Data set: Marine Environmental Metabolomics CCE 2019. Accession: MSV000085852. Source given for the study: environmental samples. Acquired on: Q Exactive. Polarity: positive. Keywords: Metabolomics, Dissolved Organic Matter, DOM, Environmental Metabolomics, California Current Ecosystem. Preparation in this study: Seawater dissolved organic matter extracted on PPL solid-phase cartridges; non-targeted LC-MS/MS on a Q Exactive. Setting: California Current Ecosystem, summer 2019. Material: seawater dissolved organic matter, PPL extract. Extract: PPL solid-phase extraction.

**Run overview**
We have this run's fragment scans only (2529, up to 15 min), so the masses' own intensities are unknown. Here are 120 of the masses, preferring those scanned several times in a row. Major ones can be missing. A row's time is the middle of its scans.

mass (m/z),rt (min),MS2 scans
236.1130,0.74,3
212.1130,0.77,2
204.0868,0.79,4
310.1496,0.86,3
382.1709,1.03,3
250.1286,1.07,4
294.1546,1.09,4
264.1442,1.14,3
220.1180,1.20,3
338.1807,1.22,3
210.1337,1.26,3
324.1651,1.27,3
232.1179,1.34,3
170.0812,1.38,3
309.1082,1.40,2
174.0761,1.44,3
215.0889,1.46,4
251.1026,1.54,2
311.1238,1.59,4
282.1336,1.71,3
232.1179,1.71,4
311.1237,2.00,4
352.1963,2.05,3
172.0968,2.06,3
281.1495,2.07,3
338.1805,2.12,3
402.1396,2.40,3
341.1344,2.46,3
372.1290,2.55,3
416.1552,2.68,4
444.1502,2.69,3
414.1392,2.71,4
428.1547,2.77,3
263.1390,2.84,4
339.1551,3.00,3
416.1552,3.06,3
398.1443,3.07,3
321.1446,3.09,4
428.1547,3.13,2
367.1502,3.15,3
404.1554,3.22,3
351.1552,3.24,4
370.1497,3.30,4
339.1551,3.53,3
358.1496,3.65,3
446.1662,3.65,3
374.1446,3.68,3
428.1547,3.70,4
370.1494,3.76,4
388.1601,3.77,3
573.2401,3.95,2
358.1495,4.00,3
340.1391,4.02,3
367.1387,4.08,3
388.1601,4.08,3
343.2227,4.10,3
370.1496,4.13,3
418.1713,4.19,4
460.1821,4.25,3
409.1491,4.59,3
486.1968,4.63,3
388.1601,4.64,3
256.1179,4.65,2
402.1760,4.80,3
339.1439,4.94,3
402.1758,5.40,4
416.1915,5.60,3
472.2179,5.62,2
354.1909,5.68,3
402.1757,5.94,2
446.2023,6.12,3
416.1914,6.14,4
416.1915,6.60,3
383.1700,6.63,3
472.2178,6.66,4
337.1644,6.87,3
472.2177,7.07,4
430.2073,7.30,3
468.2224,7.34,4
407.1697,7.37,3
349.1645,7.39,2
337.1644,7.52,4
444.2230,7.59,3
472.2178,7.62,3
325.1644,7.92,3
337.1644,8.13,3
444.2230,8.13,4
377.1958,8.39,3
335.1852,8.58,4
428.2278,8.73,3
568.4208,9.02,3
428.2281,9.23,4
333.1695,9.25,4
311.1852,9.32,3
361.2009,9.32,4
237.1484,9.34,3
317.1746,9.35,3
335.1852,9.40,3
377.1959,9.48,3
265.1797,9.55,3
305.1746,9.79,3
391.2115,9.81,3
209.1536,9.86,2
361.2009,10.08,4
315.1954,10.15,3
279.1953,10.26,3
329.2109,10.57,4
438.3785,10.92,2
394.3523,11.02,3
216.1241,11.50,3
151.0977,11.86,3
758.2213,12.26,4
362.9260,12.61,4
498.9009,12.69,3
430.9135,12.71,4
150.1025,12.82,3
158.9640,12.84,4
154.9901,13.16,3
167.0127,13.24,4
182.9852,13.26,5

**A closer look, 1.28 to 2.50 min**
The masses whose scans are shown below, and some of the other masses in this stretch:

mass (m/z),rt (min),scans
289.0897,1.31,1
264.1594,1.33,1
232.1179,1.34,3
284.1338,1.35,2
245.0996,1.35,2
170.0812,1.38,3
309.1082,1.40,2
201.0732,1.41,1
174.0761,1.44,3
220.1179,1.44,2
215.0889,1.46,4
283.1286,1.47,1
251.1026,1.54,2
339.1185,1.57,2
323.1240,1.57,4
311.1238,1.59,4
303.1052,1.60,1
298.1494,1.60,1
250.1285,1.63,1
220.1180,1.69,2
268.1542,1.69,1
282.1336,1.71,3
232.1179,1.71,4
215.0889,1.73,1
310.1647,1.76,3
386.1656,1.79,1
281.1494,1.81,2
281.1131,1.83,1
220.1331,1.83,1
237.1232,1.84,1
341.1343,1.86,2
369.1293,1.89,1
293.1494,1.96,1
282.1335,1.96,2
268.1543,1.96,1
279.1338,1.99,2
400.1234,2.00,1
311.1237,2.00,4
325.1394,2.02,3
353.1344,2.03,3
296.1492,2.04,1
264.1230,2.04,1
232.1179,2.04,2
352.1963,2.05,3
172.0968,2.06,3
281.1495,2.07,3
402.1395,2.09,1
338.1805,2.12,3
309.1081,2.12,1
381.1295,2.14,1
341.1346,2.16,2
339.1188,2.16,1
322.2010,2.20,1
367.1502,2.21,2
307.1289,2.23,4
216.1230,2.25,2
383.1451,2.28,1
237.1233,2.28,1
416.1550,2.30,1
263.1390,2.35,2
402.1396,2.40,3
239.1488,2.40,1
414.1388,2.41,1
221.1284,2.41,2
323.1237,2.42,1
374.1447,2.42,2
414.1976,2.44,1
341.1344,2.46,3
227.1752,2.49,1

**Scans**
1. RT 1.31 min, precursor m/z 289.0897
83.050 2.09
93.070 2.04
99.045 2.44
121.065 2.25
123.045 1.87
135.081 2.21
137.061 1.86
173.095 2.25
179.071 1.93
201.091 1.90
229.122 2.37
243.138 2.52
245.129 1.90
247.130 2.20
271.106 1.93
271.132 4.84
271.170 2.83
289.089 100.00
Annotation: Composition C10H18NaO8+; not identified further. Another ion of the same compound would help confirm this.

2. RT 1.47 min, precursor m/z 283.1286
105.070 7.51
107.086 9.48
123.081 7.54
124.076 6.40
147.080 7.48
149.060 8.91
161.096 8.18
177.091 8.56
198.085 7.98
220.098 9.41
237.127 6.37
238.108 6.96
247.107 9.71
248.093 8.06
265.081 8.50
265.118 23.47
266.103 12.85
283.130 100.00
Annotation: Composition C13H19N2O5+; not identified further. (p = 0.90).
Annotated peaks: m/z 283.130 C13H19N2O5+ precursor; m/z 266.103 C13H16NO5+ (loss of NH3); m/z 248.093 C13H14NO4+ (loss of H2O + NH3); m/z 238.108 C12H16NO4+ (loss of CH3NO); m/z 220.098 C12H14NO3+ (loss of CH5NO2); m/z 177.091 C11H13O2+ (loss of C2H6N2O3); m/z 161.096 C11H13O+ (loss of C2H6N2O4); m/z 149.060 C9H9O2+ (loss of C4H10N2O3); m/z 147.080 C10H11O+ (loss of C3H8N2O4); m/z 124.076 C7H10NO+ (loss of C6H9NO4); m/z 123.081 C8H11O+ (loss of C5H8N2O4); m/z 107.086 C8H11+ (loss of C5H8N2O5); m/z 105.070 C8H9+ (loss of C5H10N2O5)

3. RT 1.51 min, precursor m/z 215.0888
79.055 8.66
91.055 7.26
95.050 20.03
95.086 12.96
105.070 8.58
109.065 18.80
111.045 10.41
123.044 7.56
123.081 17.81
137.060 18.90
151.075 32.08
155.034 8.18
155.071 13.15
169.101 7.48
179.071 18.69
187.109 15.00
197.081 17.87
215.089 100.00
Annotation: C8H16NaO5+; most likely C8H16O5 as [M+Na]+. No structure assigned. This scan alone may not settle the call. (p = 0.73).
Annotated peaks: m/z 215.089 C8H16NaO5+ precursor; m/z 155.071 C8H11O3+; m/z 137.060 C8H9O2+; m/z 123.081 C8H11O+; m/z 123.044 C7H7O2+; m/z 111.045 C6H7O2+; m/z 109.065 C7H9O+; m/z 105.070 C8H9+; m/z 95.086 C7H11+; m/z 95.050 C6H7O+; m/z 91.055 C7H7+; m/z 79.055 C6H7+

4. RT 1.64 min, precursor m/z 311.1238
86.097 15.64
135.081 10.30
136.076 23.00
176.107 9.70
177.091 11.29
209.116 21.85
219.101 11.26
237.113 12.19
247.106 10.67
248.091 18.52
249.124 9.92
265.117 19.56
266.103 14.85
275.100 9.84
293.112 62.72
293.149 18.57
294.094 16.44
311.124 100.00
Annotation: Tentative composition C14H19N2O6+. (p = 0.54).
Annotated peaks: m/z 311.124 C14H19N2O6+ precursor; m/z 266.103 C13H16NO5+ (loss of CH3NO); m/z 249.124 C13H17N2O3+ (loss of CH2O3); m/z 237.113 C13H17O4+ (loss of CH2N2O2); m/z 177.091 C11H13O2+ (loss of C3H6N2O4); m/z 176.107 C11H14NO+ (loss of C3H5NO5); m/z 136.076 C8H10NO+ (loss of C6H9NO5); m/z 135.081 C9H11O+ (loss of C5H8N2O5); m/z 86.097 C5H12N+

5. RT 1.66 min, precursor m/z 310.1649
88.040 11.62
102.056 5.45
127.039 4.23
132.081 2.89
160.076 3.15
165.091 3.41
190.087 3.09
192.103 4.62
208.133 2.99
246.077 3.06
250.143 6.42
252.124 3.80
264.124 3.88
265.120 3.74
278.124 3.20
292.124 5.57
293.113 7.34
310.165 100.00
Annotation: Tentative composition C16H24NO5+. This scan alone may not settle the call. (p = 0.73).
Annotated peaks: m/z 310.165 C16H24NO5+ precursor; m/z 264.124 C14H18NO4+ (loss of C2H6O); m/z 252.124 C13H18NO4+ (loss of C3H6O); m/z 208.133 C12H18NO2+ (loss of C4H6O3); m/z 192.103 C11H14NO2+ (loss of C5H10O3); m/z 190.087 C11H12NO2+ (loss of C5H12O3); m/z 165.091 C10H13O2+ (loss of C6H11NO3); m/z 160.076 C10H10NO+ (loss of C6H14O4); m/z 132.081 C9H10N+ (loss of C7H14O5); m/z 127.039 C6H7O3+ (loss of C10H17NO2); m/z 102.056 C4H8NO2+; m/z 88.040 C3H6NO2+

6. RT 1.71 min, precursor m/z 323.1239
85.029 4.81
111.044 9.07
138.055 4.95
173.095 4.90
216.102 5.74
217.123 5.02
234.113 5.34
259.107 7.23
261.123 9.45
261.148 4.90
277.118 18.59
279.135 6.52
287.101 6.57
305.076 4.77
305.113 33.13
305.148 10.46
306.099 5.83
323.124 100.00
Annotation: Tentative composition C15H19N2O6+. (p = 0.81).
Annotated peaks: m/z 323.124 C15H19N2O6+ precursor; m/z 305.113 C15H17N2O5+ (loss of H2O); m/z 279.135 C14H19N2O4+ (loss of CO2); m/z 234.113 C13H16NO3+ (loss of C2H3NO3); m/z 217.123 C14H17O2+ (loss of CH2N2O4); m/z 216.102 C13H14NO2+ (loss of C2H5NO4); m/z 138.055 C7H8NO2+ (loss of C8H11NO4); m/z 111.044 C6H7O2+; m/z 85.029 C4H5O2+

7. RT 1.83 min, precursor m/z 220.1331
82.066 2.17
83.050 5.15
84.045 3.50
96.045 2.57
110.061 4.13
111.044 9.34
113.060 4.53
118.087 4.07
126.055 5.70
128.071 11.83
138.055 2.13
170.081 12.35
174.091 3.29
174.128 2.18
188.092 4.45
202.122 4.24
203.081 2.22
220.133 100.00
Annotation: C13H18NO2+; most likely C13H17NO2 as [M+H]+. No structure assigned. (p = 0.78).
Annotated peaks: m/z 220.133 C13H18NO2+ precursor; m/z 202.122 C13H16NO+ (loss of H2O); m/z 174.128 C12H16N+ (loss of CH2O2); m/z 138.055 C7H8NO2+ (loss of C6H10); m/z 128.071 C6H10NO2+ (loss of C7H8); m/z 126.055 C6H8NO2+ (loss of C7H10); m/z 118.087 C5H12NO2+ (loss of C8H6); m/z 113.060 C6H9O2+ (loss of C7H9N); m/z 111.044 C6H7O2+ (loss of C7H11N); m/z 110.061 C6H8NO+ (loss of C7H10O); m/z 96.045 C5H6NO+ (loss of C8H12O); m/z 84.045 C4H6NO+ (loss of C9H12O); m/z 83.050 C5H7O+ (loss of C8H11NO); m/z 82.066 C5H8N+ (loss of C8H10O2)

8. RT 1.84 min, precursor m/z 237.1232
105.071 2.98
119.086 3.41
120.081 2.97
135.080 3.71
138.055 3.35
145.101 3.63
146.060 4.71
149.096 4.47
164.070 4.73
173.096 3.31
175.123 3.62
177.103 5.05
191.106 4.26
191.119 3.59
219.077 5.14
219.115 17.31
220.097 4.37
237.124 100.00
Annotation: Tentative composition C12H17N2O3+. (p = 0.85).
Annotated peaks: m/z 237.124 C12H17N2O3+ precursor; m/z 220.097 C12H14NO3+ (loss of NH3); m/z 191.119 C11H15N2O+ (loss of CH2O2); m/z 177.103 C10H13N2O+ (loss of C2H4O2); m/z 175.123 C11H15N2+ (loss of CH2O3); m/z 164.070 C9H10NO2+ (loss of C3H7NO); m/z 149.096 C10H13O+ (loss of C2H4N2O2); m/z 146.060 C9H8NO+ (loss of C3H9NO2); m/z 138.055 C7H8NO2+ (loss of C5H9NO); m/z 135.080 C9H11O+ (loss of C3H6N2O2); m/z 120.081 C8H10N+ (loss of C4H7NO3); m/z 119.086 C9H11+ (loss of C3H6N2O3); m/z 105.071 C8H9+ (loss of C4H8N2O3)

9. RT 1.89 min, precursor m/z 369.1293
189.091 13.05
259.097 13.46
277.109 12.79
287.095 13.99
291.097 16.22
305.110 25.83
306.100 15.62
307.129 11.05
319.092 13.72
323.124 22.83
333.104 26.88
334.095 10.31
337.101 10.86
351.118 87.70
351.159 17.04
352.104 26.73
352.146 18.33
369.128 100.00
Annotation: Composition C16H21N2O8+; not identified further. This scan alone may not settle the call.

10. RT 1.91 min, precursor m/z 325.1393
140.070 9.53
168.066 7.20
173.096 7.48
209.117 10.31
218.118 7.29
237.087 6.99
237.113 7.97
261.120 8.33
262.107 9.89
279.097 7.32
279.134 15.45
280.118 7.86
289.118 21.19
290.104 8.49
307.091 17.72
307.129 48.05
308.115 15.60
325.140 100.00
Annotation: C15H21N2O6+; most likely C15H20N2O6 as [M+H]+. No structure assigned. (p = 0.82).
Annotated peaks: m/z 325.140 C15H21N2O6+ precursor; m/z 308.115 C15H18NO6+ (loss of NH3); m/z 307.129 C15H19N2O5+ (loss of H2O); m/z 290.104 C15H16NO5+ (loss of H2O + NH3); m/z 280.118 C14H18NO5+ (loss of CH3NO); m/z 279.134 C14H19N2O4+ (loss of CH2O2); m/z 237.113 C13H17O4+ (loss of C2H4N2O2); m/z 237.087 C11H13N2O4+ (loss of C4H8O2); m/z 218.118 C13H16NO2+ (loss of C2H5NO4); m/z 168.066 C8H10NO3+ (loss of C7H11NO3); m/z 140.070 C7H10NO2+ (loss of C8H11NO4)

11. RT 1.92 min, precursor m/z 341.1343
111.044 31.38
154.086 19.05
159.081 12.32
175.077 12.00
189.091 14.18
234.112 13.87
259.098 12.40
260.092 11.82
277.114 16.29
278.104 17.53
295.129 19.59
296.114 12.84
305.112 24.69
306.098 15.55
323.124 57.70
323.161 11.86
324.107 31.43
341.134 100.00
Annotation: Composition C15H21N2O7+; not identified further. (p = 0.95).
Annotated peaks: m/z 341.134 C15H21N2O7+ precursor; m/z 306.098 C15H16NO6+ (loss of H2O + NH3); m/z 296.114 C14H18NO6+ (loss of CH3NO); m/z 295.129 C14H19N2O5+ (loss of CH2O2); m/z 278.104 C14H16NO5+ (loss of CH5NO2); m/z 260.092 C14H14NO4+; m/z 234.112 C13H16NO3+ (loss of C2H5NO4); m/z 189.091 C12H13O2+ (loss of C3H8N2O5); m/z 175.077 C11H11O2+ (loss of C4H10N2O5); m/z 159.081 C11H11O+ (loss of C4H10N2O6); m/z 154.086 C8H12NO2+ (loss of C7H9NO5); m/z 111.044 C6H7O2+

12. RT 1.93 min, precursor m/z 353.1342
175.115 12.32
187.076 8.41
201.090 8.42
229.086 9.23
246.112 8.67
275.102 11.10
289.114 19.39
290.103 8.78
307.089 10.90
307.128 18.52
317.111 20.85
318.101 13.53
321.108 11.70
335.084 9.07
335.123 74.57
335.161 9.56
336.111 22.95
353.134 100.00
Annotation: Composition C16H21N2O7+; not identified further. This scan alone may not settle the call.

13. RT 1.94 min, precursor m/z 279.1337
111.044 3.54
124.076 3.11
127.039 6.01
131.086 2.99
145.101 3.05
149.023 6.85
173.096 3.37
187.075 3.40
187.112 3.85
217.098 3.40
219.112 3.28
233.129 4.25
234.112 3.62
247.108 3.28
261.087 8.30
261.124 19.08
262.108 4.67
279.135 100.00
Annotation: C14H19N2O4+; most likely C14H18N2O4 as [M+H]+. No structure assigned. (p = 0.79).
Annotated peaks: m/z 279.135 C14H19N2O4+ precursor; m/z 262.108 C14H16NO4+ (loss of NH3); m/z 261.124 C14H17N2O3+ (loss of H2O); m/z 247.108 C13H15N2O3+ (loss of CH4O); m/z 234.112 C13H16NO3+ (loss of CH3NO); m/z 233.129 C13H17N2O2+ (loss of CH2O2); m/z 217.098 C12H13N2O2+ (loss of C2H6O2); m/z 187.112 C13H15O+ (loss of CH4N2O3); m/z 187.075 C12H11O2+ (loss of C2H8N2O2); m/z 149.023 C8H5O3+ (loss of C6H14N2O); m/z 131.086 C10H11+ (loss of C4H8N2O4); m/z 127.039 C6H7O3+ (loss of C8H12N2O); m/z 124.076 C7H10NO+ (loss of C7H9NO3); m/z 111.044 C6H7O2+ (loss of C8H12N2O2)

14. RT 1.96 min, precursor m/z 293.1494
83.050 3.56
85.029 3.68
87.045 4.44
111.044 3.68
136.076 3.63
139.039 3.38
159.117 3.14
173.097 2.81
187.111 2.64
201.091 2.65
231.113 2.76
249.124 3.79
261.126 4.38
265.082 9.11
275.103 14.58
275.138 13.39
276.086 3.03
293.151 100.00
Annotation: Composition C15H21N2O4+; not identified further. This scan alone may not settle the call. (p = 0.95).
Annotated peaks: m/z 293.151 C15H21N2O4+ precursor; m/z 249.124 C13H17N2O3+ (loss of C2H4O); m/z 231.113 C13H15N2O2+ (loss of C2H6O2); m/z 201.091 C13H13O2+ (loss of C2H8N2O2); m/z 159.117 C12H15+ (loss of C3H6N2O4); m/z 139.039 C7H7O3+ (loss of C8H14N2O); m/z 136.076 C8H10NO+ (loss of C7H11NO3); m/z 111.044 C6H7O2+ (loss of C9H14N2O2); m/z 87.045 C4H7O2+; m/z 85.029 C4H5O2+; m/z 83.050 C5H7O+

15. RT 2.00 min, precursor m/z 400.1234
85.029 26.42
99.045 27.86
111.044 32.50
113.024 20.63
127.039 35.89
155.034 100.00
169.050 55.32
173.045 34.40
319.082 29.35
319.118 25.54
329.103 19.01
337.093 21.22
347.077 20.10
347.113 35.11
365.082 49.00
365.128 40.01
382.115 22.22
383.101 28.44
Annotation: Tentative composition C17H22NO10+. (p = 0.76).
Annotated peaks: m/z 382.115 C17H20NO9+ (loss of H2O); m/z 347.077 C17H15O8+ (loss of 2 H2O + NH3); m/z 337.093 C16H17O8+ (loss of CH5NO2); m/z 319.082 C16H15O7+; m/z 173.045 C7H9O5+; m/z 169.050 C8H9O4+; m/z 155.034 C7H7O4+; m/z 127.039 C6H7O3+; m/z 113.024 C5H5O3+; m/z 111.044 C6H7O2+; m/z 99.045 C5H7O2+; m/z 85.029 C4H5O2+

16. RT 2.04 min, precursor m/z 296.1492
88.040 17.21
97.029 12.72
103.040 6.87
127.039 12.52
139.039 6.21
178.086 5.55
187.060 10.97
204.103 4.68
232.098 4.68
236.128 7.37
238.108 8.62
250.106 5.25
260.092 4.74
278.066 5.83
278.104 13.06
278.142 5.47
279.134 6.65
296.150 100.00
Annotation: C15H22NO5+; most likely C15H21NO5 as [M+H]+. No structure assigned. (p = 0.88).
Annotated peaks: m/z 296.150 C15H22NO5+ precursor; m/z 238.108 C12H16NO4+ (loss of C3H6O); m/z 236.128 C13H18NO3+ (loss of C2H4O2); m/z 232.098 C13H14NO3+; m/z 204.103 C12H14NO2+ (loss of C3H8O3); m/z 187.060 C8H11O5+ (loss of C7H11N); m/z 178.086 C10H12NO2+ (loss of C5H10O3); m/z 139.039 C7H7O3+ (loss of C8H15NO2); m/z 127.039 C6H7O3+ (loss of C9H15NO2); m/z 103.040 C4H7O3+ (loss of C11H15NO2); m/z 97.029 C5H5O2+ (loss of C10H17NO3); m/z 88.040 C3H6NO2+

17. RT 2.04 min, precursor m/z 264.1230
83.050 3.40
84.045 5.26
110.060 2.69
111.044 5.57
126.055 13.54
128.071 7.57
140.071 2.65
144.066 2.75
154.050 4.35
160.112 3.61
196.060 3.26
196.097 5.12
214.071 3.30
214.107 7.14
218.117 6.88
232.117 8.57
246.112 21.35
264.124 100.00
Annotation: Composition C14H18NO4+; not identified further. (p = 1.00).
Annotated peaks: m/z 264.124 C14H18NO4+ precursor; m/z 214.107 C10H16NO4+ (loss of C4H2); m/z 196.097 C10H14NO3+ (loss of C4H4O); m/z 160.112 C11H14N+ (loss of C3H4O4); m/z 154.050 C7H8NO3+ (loss of C7H10O); m/z 144.066 C6H10NO3+ (loss of C8H8O); m/z 140.071 C7H10NO2+ (loss of C7H8O2); m/z 128.071 C6H10NO2+ (loss of C8H8O2); m/z 126.055 C6H8NO2+ (loss of C8H10O2); m/z 111.044 C6H7O2+ (loss of C8H11NO2); m/z 110.060 C6H8NO+ (loss of C8H10O3); m/z 84.045 C4H6NO+ (loss of C10H12O3); m/z 83.050 C5H7O+ (loss of C9H11NO3)

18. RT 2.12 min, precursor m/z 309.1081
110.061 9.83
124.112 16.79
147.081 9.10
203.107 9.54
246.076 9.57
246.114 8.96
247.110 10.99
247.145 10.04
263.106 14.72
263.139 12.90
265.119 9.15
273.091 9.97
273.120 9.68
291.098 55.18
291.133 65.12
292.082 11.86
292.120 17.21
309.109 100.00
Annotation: Tentative composition C14H17N2O6+. (p = 0.55).
Ranked candidates for C14H16N2O6 [M+H]+: Indicaxanthin, O=C([O-])C1=CC(=CC=[N+]2CCCC2C(=O)O)CC(C(=O)O)N1: 31%; other: 69%
Annotated peaks: m/z 309.109 C14H17N2O6+ precursor; m/z 292.082 C14H14NO6+ (loss of NH3); m/z 291.098 C14H15N2O5+ (loss of H2O); m/z 265.119 C13H17N2O4+ (loss of CO2); m/z 246.076 C13H12NO4+ (loss of CH5NO2); m/z 203.107 C13H15O2+ (loss of CH2N2O4); m/z 147.081 C10H11O+ (loss of C4H6N2O5); m/z 124.112 C8H14N+ (loss of C6H3NO6); m/z 110.061 C6H8NO+ (loss of C8H9NO5)

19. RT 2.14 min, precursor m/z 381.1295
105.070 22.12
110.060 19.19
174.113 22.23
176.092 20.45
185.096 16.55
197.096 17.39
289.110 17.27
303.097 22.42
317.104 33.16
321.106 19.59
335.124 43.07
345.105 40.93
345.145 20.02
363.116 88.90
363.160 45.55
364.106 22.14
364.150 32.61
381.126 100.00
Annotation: Small ions: 174.113 C8H16NO3+, 110.060 C6H8NO+, 105.070 C8H9+.

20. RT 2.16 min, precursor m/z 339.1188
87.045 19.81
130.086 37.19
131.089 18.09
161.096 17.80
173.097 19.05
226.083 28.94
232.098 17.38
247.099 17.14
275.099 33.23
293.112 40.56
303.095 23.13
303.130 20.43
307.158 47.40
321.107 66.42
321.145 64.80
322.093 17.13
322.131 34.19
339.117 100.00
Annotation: Tentative composition C15H19N2O7+.

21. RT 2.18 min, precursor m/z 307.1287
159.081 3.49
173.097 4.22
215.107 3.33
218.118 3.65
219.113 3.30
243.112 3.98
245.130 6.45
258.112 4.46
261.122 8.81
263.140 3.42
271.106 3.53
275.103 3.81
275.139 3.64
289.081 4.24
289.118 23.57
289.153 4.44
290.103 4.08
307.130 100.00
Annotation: Composition C15H19N2O5+; not identified further. (p = 1.00).
Annotated peaks: m/z 307.130 C15H19N2O5+ precursor; m/z 290.103 C15H16NO5+ (loss of NH3); m/z 275.103 C14H15N2O4+ (loss of CH4O); m/z 263.140 C14H19N2O3+ (loss of CO2); m/z 245.130 C14H17N2O2+ (loss of CH2O3); m/z 243.112 C11H17NO5+•; m/z 219.113 C12H15N2O2+ (loss of C3H4O3); m/z 218.118 C13H16NO2+ (loss of C2H3NO3); m/z 215.107 C14H15O2+ (loss of CH4N2O3); m/z 159.081 C11H11O+ (loss of C4H8N2O4)

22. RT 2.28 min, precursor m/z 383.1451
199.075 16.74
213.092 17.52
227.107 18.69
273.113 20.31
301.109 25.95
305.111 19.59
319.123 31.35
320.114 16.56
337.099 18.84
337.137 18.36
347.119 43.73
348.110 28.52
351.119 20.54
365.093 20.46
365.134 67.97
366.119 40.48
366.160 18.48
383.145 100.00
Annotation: Tentative composition C17H23N2O8+. (p = 0.66).
Annotated peaks: m/z 383.145 C17H23N2O8+ precursor; m/z 366.119 C17H20NO8+ (loss of NH3); m/z 351.119 C16H19N2O7+ (loss of CH4O); m/z 348.110 C17H18NO7+ (loss of H2O + NH3); m/z 320.114 C16H18NO6+ (loss of CH5NO2); m/z 305.111 C12H19NO8+•; m/z 273.113 C16H17O4+ (loss of CH6N2O4); m/z 227.107 C15H15O2+ (loss of C2H8N2O6); m/z 213.092 C14H13O2+ (loss of C3H10N2O6); m/z 199.075 C13H11O2+ (loss of C4H12N2O6)

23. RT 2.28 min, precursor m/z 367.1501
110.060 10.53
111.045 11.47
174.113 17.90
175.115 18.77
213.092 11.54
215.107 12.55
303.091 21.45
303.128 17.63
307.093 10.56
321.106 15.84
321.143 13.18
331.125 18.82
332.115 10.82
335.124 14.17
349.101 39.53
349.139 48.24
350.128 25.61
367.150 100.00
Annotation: Precursor loses H2O + NH3 to 332.115. Small ions: 174.113 C8H16NO3+, 111.045 C6H7O2+, 110.060 C6H8NO+.

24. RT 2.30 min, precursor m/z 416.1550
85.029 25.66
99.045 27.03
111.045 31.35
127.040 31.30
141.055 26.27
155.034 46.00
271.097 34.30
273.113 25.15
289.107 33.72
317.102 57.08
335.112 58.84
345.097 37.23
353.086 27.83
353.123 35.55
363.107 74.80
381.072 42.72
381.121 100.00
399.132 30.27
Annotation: C18H26NO10+; most likely C18H22O10 as [M+NH4]+. No structure assigned. (p = 0.93).
Annotated peaks: m/z 363.107 C18H19O8+ (loss of 2 H2O + NH3); m/z 353.123 C17H21O8+ (loss of CH5NO2); m/z 345.097 C18H17O7+; m/z 335.112 C17H19O7+; m/z 317.102 C17H17O6+; m/z 289.107 C16H17O5+; m/z 273.113 C16H17O4+; m/z 271.097 C16H15O4+; m/z 155.034 C7H7O4+; m/z 141.055 C7H9O3+; m/z 127.040 C6H7O3+; m/z 111.045 C6H7O2+; m/z 99.045 C5H7O2+; m/z 85.029 C4H5O2+

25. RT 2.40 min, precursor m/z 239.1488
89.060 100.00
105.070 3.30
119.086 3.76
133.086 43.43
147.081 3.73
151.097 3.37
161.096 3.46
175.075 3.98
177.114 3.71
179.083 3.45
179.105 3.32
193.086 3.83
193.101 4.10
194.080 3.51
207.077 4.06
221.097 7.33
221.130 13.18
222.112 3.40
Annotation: Likely pentaethylene glycol, OCCOCCOCCOCCOCCO (C10H22O6, [M+H]+). (p = 0.75). Class: Organooxygen compounds.
Ranked candidates for C10H22O6 [M+H]+: pentaethylene glycol, OCCOCCOCCOCCOCCO: 75%; other: 25%
Annotated peaks: m/z 133.086 C6H13O3+ (*CCOCCOCCO); m/z 89.060 C4H9O2+ (*CCOCCO)

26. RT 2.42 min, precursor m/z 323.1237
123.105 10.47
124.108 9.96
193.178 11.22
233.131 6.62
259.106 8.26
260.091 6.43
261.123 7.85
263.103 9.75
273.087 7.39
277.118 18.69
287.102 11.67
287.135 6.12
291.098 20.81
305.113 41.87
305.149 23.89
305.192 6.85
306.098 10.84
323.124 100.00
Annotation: Composition C15H19N2O6+; not identified further. (p = 0.99).
Annotated peaks: m/z 323.124 C15H19N2O6+ precursor; m/z 306.098 C15H16NO6+ (loss of NH3); m/z 291.098 C14H15N2O5+ (loss of CH4O); m/z 273.087 C14H13N2O4+; m/z 263.103 C13H15N2O4+ (loss of C2H4O2); m/z 259.106 C11H17NO6+•

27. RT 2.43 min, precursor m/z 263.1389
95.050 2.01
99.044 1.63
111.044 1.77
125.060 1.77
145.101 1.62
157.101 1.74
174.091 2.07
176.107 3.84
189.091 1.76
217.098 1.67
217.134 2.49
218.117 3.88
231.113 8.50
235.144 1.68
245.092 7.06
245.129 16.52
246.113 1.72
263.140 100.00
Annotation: Tentative composition C14H19N2O3+. (p = 0.89).
Annotated peaks: m/z 263.140 C14H19N2O3+ precursor; m/z 246.113 C14H16NO3+ (loss of NH3); m/z 245.129 C14H17N2O2+ (loss of H2O); m/z 235.144 C13H19N2O2+ (loss of CO); m/z 231.113 C13H15N2O2+ (loss of CH4O); m/z 218.117 C13H16NO2+ (loss of CH3NO); m/z 217.134 C13H17N2O+ (loss of CH2O2); m/z 217.098 C12H13N2O2+ (loss of C2H6O); m/z 189.091 C12H13O2+ (loss of C2H6N2O); m/z 176.107 C11H14NO+ (loss of C3H5NO2); m/z 174.091 C11H12NO+ (loss of C3H7NO2); m/z 125.060 C7H9O2+ (loss of C7H10N2O); m/z 111.044 C6H7O2+ (loss of C8H12N2O); m/z 99.044 C5H7O2+ (loss of C9H12N2O); m/z 95.050 C6H7O+ (loss of C8H12N2O2)

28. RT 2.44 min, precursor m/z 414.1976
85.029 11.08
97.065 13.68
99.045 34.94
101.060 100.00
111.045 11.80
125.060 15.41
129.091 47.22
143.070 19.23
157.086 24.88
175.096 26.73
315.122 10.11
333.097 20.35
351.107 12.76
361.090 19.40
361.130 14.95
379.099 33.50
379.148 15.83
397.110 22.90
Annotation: Tentative composition C16H32NO11+. (p = 0.88).
Annotated peaks: m/z 175.096 C8H15O4+; m/z 143.070 C7H11O3+; m/z 129.091 C7H13O2+; m/z 125.060 C7H9O2+; m/z 111.045 C6H7O2+; m/z 101.060 C5H9O2+; m/z 99.045 C5H7O2+; m/z 97.065 C6H9O+; m/z 85.029 C4H5O2+

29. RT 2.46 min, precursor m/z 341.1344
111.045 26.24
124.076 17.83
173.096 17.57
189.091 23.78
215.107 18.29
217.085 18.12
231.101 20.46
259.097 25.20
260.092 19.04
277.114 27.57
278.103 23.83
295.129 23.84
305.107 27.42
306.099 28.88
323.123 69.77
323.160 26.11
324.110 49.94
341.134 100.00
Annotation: Composition C15H21N2O7+; not identified further. (p = 0.95).
Annotated peaks: m/z 341.134 C15H21N2O7+ precursor; m/z 324.110 C15H18NO7+ (loss of NH3); m/z 306.099 C15H16NO6+ (loss of H2O + NH3); m/z 295.129 C14H19N2O5+ (loss of CH2O2); m/z 278.103 C14H16NO5+ (loss of CH5NO2); m/z 260.092 C14H14NO4+; m/z 215.107 C14H15O2+ (loss of CH6N2O5); m/z 124.076 C7H10NO+; m/z 111.045 C6H7O2+

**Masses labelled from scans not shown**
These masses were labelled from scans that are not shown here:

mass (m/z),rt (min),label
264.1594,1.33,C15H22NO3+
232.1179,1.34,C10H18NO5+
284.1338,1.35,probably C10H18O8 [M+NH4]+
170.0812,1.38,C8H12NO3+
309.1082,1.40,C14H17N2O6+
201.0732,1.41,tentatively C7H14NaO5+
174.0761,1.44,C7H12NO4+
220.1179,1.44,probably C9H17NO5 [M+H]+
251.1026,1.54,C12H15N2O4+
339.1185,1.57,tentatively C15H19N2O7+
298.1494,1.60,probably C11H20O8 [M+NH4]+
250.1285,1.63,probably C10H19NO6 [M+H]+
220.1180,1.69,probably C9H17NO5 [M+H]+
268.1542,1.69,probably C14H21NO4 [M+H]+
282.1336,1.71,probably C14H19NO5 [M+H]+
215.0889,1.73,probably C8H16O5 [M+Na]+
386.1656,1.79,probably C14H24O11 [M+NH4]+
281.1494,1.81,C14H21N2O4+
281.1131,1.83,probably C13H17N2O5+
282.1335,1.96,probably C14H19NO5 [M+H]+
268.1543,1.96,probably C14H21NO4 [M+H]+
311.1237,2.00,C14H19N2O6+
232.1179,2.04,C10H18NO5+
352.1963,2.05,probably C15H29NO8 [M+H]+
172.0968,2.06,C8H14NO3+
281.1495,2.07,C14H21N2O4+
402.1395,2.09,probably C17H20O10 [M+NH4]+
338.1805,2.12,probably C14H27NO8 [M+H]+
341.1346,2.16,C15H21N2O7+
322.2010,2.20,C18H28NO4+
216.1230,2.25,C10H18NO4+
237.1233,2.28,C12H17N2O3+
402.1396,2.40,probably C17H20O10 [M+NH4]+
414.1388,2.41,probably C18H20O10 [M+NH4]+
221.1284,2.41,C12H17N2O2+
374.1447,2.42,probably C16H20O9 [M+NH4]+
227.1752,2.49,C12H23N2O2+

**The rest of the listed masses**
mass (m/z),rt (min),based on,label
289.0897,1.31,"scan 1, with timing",probably [M+Na]+ of the molecule that gives 284.1338 (C10H18O8)
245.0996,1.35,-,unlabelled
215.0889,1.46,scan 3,probably C8H16O5 [M+Na]+
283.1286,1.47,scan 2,C13H19N2O5+
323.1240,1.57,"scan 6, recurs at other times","tentatively C15H19N2O6+ (perhaps background, or a peak's tail)"
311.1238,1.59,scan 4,tentatively C14H19N2O6+
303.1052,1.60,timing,probably [M+Na]+ of the molecule that gives 298.1494 (C11H20O8)
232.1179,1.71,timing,probably [M+H-H2O]+ of the molecule that gives 250.1285 (C10H19NO6)
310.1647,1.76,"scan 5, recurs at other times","tentatively C16H24NO5+ (perhaps background, or a peak's tail)"
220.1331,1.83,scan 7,probably C13H17NO2 [M+H]+
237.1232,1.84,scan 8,tentatively C12H17N2O3+
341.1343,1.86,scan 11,C15H21N2O7+
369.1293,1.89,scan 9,probably C16H21N2O8+
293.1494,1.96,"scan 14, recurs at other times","probably C15H21N2O4+ (perhaps background, or a peak's tail)"
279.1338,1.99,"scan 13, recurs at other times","probably C14H18N2O4 [M+H]+ (perhaps background, or a peak's tail)"
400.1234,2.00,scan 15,tentatively C17H22NO10+
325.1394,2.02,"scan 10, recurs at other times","probably C15H20N2O6 [M+H]+ (perhaps background, or a peak's tail)"
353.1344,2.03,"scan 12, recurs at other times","probably C16H21N2O7+ (perhaps background, or a peak's tail)"
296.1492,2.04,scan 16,probably C15H21NO5 [M+H]+
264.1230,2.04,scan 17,C14H18NO4+
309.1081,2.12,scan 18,tentatively C14H17N2O6+
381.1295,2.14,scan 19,unlabelled
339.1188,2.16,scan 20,tentatively C15H19N2O7+
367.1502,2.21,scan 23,unlabelled
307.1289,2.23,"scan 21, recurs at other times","C15H19N2O5+ (perhaps background, or a peak's tail)"
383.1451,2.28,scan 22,tentatively C17H23N2O8+
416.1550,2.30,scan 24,probably C18H22O10 [M+NH4]+
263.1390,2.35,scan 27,tentatively C14H19N2O3+
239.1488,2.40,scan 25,"likely pentaethylene glycol, C10H22O6 [M+H]+, usually a lab contaminant"
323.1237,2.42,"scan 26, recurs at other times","C15H19N2O6+ (perhaps background, or a peak's tail)"
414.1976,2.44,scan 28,tentatively C16H32NO11+
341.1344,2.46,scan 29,C15H21N2O7+

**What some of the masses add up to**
- At 1.35 min, 2 masses probably come from one molecule, C10H18O8: 284.1338 [M+NH4]+ and 289.0897 [M+Na]+.
- At 1.60 min, 2 masses probably come from one molecule, C11H20O8: 298.1494 [M+NH4]+ and 303.1052 [M+Na]+.
- At 1.63 min, 2 masses probably come from one molecule, C10H19NO6: 250.1285 [M+H]+ and 232.1179 [M+H-H2O]+.